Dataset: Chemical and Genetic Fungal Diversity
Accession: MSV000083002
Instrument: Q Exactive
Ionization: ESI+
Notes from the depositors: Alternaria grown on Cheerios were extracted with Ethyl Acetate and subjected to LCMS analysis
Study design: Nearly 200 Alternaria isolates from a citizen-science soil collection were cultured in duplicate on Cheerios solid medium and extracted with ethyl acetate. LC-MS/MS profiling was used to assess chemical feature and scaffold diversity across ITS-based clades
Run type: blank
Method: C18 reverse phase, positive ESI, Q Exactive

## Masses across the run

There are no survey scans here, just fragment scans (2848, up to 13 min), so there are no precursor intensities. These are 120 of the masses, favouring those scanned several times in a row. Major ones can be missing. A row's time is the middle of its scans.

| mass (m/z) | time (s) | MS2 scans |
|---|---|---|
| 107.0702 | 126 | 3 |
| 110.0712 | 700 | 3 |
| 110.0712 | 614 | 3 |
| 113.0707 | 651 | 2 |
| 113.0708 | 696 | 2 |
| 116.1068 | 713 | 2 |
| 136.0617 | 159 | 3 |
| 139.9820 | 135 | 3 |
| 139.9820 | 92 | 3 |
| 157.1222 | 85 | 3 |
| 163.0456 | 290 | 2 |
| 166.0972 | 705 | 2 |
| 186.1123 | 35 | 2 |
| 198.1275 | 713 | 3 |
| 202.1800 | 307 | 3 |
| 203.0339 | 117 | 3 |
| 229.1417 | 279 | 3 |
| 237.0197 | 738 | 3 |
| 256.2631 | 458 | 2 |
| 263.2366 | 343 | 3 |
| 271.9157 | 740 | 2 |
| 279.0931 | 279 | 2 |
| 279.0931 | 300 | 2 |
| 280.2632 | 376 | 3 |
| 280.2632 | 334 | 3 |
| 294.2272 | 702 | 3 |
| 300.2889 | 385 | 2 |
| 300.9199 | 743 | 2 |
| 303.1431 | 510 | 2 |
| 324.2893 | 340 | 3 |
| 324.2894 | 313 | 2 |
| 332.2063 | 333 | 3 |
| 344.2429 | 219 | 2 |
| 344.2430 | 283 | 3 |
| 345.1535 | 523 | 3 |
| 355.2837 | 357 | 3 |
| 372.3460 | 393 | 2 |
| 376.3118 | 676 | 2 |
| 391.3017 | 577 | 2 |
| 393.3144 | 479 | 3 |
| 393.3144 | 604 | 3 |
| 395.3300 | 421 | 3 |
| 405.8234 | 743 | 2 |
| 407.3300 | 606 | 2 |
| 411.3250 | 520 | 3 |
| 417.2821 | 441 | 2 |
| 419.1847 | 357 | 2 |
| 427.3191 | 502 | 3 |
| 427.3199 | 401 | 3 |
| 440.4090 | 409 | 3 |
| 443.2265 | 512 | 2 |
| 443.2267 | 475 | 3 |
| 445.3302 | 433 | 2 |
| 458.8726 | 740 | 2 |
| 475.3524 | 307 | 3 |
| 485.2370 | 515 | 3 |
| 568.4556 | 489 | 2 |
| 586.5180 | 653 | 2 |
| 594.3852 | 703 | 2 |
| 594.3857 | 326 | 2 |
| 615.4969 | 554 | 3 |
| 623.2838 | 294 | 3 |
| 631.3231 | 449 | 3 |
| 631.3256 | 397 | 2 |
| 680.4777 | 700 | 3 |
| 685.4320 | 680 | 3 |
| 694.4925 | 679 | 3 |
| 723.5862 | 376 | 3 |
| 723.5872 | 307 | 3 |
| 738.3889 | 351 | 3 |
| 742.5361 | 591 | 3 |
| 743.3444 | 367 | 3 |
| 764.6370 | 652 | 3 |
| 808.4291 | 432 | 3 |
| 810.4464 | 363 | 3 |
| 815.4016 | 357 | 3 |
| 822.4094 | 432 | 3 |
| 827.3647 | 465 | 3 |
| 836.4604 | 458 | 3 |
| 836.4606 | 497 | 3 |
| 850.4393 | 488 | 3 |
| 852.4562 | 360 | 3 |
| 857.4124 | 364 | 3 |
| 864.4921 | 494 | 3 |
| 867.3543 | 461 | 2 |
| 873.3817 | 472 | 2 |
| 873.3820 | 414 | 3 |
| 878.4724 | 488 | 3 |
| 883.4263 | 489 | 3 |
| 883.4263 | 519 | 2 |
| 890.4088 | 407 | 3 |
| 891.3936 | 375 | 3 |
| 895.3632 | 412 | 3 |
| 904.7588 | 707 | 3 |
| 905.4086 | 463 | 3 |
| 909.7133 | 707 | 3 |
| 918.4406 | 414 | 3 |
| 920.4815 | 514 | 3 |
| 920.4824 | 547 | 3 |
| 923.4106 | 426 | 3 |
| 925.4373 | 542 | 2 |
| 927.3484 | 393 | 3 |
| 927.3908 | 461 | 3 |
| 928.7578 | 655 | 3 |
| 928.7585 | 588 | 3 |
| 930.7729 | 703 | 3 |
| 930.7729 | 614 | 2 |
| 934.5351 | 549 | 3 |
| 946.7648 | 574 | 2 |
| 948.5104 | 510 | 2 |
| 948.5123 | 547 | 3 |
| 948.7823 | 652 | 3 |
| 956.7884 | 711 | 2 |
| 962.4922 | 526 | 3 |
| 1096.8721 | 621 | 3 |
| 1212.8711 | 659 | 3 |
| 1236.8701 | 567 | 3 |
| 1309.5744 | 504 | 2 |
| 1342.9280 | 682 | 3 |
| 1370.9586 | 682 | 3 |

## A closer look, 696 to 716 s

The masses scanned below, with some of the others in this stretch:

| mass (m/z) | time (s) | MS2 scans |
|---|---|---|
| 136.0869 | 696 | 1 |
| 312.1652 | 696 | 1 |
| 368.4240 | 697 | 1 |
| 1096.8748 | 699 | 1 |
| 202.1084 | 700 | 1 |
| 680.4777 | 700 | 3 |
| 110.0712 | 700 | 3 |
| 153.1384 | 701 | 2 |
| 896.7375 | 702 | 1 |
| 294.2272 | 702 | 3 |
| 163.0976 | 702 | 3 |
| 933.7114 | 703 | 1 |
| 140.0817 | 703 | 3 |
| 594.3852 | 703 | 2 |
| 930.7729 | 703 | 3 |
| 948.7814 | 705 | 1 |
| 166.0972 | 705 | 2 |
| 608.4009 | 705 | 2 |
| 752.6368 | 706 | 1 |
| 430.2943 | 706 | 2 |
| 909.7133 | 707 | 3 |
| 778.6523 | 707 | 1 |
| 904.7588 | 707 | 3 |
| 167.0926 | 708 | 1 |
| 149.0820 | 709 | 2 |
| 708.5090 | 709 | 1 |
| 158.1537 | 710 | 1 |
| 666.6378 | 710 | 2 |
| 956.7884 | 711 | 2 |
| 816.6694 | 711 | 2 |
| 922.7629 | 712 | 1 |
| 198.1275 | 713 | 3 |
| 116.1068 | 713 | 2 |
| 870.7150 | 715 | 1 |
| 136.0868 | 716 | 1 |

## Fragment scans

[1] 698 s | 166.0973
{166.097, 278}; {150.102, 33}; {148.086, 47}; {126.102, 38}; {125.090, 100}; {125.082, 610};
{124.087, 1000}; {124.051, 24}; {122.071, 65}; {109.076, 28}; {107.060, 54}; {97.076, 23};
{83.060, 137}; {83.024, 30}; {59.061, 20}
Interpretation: Losses from the precursor: C2H2O to 124.087. Assigned ions: 124.087 C6H10N3+, 122.071 C6H8N3+, 83.060 C4H7N2+. Ion C8H12N3O+, likely [M+H]+ of C8H11N3O; structure open.
Chance of each structure for C8H11N3O [M+H]+: N-(2,5-dimethylpyrimidin-4-yl)acetamide, CC(=O)Nc1nc(C)ncc1C (in silico) (0.09); CC(=O)Nc1cnc(C)nc1C (in silico) (0.04); CC(=O)Nc1nc(C)cnc1C (in silico) (0.04); something else (0.83)

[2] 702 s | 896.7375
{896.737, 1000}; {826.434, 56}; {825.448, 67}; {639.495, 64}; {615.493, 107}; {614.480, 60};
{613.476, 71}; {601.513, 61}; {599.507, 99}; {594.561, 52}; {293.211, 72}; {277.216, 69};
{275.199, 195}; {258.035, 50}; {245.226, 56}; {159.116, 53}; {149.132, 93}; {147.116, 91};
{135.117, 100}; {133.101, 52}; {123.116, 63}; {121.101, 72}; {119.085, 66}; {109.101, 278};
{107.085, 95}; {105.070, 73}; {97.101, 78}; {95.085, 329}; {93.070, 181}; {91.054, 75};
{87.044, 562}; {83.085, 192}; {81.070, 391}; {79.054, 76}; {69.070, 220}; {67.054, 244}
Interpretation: Tentative composition C55H100NaO7+.

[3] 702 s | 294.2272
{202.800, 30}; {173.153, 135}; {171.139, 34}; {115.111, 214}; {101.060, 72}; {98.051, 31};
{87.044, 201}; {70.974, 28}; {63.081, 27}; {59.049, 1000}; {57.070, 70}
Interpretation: Assigned product ions: 115.111 C7H15O+, 59.049 C3H7O+. Ion C14H32NO5+, likely [M+NH4]+ of C14H28O5; structure open.

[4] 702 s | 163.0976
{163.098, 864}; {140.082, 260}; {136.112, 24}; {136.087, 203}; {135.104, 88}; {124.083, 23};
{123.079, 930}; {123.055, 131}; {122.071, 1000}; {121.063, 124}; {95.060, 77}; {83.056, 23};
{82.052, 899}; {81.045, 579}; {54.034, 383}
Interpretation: Assigned product ions: 136.087 C7H10N3+, 122.071 C6H8N3+, 95.060 C5H7N2+, 81.045 C4H5N2+, 54.034 C3H4N+. The ion is C8H11N4+.

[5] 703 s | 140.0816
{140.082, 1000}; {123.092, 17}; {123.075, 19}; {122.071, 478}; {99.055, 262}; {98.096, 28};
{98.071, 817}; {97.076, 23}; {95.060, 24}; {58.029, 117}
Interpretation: Assigned ions: 122.071 C6H8N3+, 99.055 C4H7N2O+, 98.071 C4H8N3+. The ion is C6H10N3O+. Class: Organonitrogen compounds.

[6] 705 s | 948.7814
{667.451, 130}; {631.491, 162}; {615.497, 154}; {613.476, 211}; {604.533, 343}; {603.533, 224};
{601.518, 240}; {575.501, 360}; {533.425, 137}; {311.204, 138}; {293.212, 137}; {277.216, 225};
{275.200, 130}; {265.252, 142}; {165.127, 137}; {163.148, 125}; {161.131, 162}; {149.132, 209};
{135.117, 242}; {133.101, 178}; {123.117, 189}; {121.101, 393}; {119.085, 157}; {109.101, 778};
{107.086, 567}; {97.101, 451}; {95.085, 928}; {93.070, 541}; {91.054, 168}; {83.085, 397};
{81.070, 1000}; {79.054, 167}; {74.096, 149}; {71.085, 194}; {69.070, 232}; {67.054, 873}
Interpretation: Fragments with one fitting formula: 109.101 C8H13+, 107.086 C8H11+, 95.085 C7H11+, 81.070 C6H9+, 67.054 C5H7+. Formula: undetermined. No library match.

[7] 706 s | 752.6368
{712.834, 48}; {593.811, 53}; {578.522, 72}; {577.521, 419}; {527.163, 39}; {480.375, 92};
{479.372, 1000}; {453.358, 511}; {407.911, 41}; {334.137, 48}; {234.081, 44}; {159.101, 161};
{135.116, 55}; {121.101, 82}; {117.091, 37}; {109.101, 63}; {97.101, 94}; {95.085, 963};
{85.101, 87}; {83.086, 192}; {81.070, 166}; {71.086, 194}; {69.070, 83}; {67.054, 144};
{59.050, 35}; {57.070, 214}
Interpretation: Assigned product ions: 479.372 C29H51O5+, 453.358 C27H49O5+, 95.085 C7H11+. Tentative composition C45H86NO7+.

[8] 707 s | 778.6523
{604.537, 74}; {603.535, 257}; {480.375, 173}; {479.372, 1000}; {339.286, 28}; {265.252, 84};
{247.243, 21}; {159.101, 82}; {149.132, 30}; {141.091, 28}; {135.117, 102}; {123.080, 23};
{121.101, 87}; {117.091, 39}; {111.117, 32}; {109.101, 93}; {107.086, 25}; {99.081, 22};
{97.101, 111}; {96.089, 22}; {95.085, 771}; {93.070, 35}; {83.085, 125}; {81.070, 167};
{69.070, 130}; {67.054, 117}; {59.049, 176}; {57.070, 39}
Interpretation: Tentative composition C47H88NO7+.

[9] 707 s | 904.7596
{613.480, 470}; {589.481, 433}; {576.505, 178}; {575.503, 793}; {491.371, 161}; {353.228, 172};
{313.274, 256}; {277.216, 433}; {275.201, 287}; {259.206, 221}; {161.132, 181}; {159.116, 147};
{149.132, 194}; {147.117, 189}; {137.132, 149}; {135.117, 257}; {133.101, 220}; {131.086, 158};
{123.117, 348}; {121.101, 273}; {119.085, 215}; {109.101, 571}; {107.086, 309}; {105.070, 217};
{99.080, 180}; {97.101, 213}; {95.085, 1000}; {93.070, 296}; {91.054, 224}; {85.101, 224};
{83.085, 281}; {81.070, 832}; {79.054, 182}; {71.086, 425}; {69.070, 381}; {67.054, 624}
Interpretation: Assigned ions: 575.503 C37H67O4+, 277.216 C18H29O2+, 109.101 C8H13+, 95.085 C7H11+, 81.070 C6H9+, 67.054 C5H7+. Tentative composition C55H102NO8+.

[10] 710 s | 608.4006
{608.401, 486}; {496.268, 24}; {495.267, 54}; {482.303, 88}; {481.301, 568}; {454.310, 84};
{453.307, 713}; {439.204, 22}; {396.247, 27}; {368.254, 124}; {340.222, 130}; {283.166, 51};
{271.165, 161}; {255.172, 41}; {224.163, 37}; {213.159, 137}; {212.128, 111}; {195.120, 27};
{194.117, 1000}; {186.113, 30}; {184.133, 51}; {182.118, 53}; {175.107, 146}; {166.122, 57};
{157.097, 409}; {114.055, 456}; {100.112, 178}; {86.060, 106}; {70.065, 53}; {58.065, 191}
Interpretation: Peaks explained: 481.301 C24H41N4O6+, 453.307 C23H41N4O5+, 194.117 C11H16NO2+. Ion C31H54N5O7+, likely [M+H]+ of C31H53N5O7; structure open. Class: Peptidomimetics.
Chance of each structure for C31H53N5O7 [M+H]+: CCC(C)C1NC(=O)C2CCCN2C(=O)C(C(C)CC)OC(=O)CCNC(=O)C(C)N(C)C(=O)C(C(C)CC)N(C)C1=O (0.07); CCC(C)C1N=C(O)C2CCCN2C(=O)C(CC(C)C)OC(=O)CCN=C(O)C(C)N(C)C(=O)C(C(C)CC)N(C)C1=O (0.06); something else (0.87)

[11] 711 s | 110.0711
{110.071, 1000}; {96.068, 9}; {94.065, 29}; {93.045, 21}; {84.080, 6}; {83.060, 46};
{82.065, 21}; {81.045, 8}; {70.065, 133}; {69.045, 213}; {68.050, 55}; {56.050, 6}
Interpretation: Assigned ions: 83.060 C4H7N2+, 70.065 C4H8N+, 69.045 C3H5N2+, 68.050 C4H6N+. The ion is C5H8N3+.

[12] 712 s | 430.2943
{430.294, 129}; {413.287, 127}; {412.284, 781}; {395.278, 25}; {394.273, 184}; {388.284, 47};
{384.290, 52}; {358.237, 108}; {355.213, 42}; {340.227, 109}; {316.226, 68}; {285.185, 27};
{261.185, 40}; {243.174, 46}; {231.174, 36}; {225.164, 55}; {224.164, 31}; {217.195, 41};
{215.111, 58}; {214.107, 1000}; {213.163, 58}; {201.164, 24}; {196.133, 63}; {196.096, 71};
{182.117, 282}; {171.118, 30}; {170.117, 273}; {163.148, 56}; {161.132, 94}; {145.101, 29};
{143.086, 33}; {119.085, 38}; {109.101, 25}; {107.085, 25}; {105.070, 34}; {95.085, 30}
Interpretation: Neutral losses: H2O (water) to 412.284. [M+H]+ of C26H39NO4; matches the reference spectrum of n1(C)c(O)c(C(=O)C2C3C(C)CC(C)CC3C=CC2C2(C)OC2C)c(O)c1C(C)CC. A positional isomer or stereoisomer could give the same spectrum.

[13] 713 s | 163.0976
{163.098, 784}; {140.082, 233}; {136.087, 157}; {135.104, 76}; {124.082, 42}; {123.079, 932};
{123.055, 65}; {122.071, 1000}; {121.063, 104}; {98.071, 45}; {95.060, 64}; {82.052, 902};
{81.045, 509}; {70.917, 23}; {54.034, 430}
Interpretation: Assigned ions: 136.087 C7H10N3+, 122.071 C6H8N3+, 81.045 C4H5N2+, 54.034 C3H4N+. The ion is C8H11N4+.

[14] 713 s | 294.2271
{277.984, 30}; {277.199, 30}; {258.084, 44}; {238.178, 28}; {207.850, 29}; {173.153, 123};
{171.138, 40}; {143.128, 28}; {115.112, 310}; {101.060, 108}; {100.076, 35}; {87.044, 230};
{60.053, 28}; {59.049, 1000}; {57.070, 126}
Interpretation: Fragment formulas: 115.112 C7H15O+, 59.049 C3H7O+. Ion C14H32NO5+, likely [M+NH4]+ of C14H28O5; structure open.

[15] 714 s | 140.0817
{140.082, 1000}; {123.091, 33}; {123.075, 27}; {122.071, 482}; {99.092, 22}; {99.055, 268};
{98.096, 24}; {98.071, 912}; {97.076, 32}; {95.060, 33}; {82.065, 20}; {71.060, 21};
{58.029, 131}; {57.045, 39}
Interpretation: Assigned ions: 122.071 C6H8N3+, 99.055 C4H7N2O+, 98.071 C4H8N3+, 58.029 C2H4NO+. The ion is C6H10N3O+.

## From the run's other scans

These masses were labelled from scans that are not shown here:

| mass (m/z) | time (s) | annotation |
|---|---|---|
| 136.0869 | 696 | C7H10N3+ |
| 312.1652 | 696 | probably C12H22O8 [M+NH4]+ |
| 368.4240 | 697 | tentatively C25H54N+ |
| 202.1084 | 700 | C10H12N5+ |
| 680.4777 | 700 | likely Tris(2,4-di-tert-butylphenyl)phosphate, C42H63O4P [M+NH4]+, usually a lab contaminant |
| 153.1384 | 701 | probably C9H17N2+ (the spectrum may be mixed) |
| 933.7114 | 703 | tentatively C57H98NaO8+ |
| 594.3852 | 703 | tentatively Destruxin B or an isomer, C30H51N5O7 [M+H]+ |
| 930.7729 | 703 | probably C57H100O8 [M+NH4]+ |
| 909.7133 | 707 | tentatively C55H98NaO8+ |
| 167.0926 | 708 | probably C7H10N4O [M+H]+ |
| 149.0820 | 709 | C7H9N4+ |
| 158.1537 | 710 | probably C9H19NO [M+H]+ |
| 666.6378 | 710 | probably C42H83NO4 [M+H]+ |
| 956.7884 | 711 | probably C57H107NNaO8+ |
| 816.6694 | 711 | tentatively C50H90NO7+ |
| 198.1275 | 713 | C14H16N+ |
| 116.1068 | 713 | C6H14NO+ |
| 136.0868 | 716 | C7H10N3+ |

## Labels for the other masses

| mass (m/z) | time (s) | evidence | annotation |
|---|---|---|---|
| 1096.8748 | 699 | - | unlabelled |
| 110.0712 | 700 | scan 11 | C5H8N3+ |
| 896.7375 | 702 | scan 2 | perhaps an isotope peak of C55H100NaO7+ |
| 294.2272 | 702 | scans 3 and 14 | probably C14H28O5 [M+NH4]+ |
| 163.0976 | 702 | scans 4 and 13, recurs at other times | C8H11N4+ (perhaps background, or a peak's tail) |
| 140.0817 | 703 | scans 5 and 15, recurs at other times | C6H10N3O+ (perhaps background, or a peak's tail) |
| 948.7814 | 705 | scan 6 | unlabelled |
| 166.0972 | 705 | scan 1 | probably C8H11N3O [M+H]+ |
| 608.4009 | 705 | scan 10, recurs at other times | probably C31H53N5O7 [M+H]+ (perhaps background, or a peak's tail) |
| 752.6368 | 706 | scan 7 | tentatively C45H86NO7+ |
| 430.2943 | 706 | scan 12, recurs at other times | putatively CCC(C)c1c(O)c(C(=O)C2C3C(C)CC(C)CC3C=CC2C2(C)OC2C)c(O)n1C, C26H39NO4 [M+H]+ (perhaps background, or a peak's tail) |
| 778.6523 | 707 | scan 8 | tentatively C47H88NO7+ |
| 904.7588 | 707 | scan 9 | tentatively C55H102NO8+ |
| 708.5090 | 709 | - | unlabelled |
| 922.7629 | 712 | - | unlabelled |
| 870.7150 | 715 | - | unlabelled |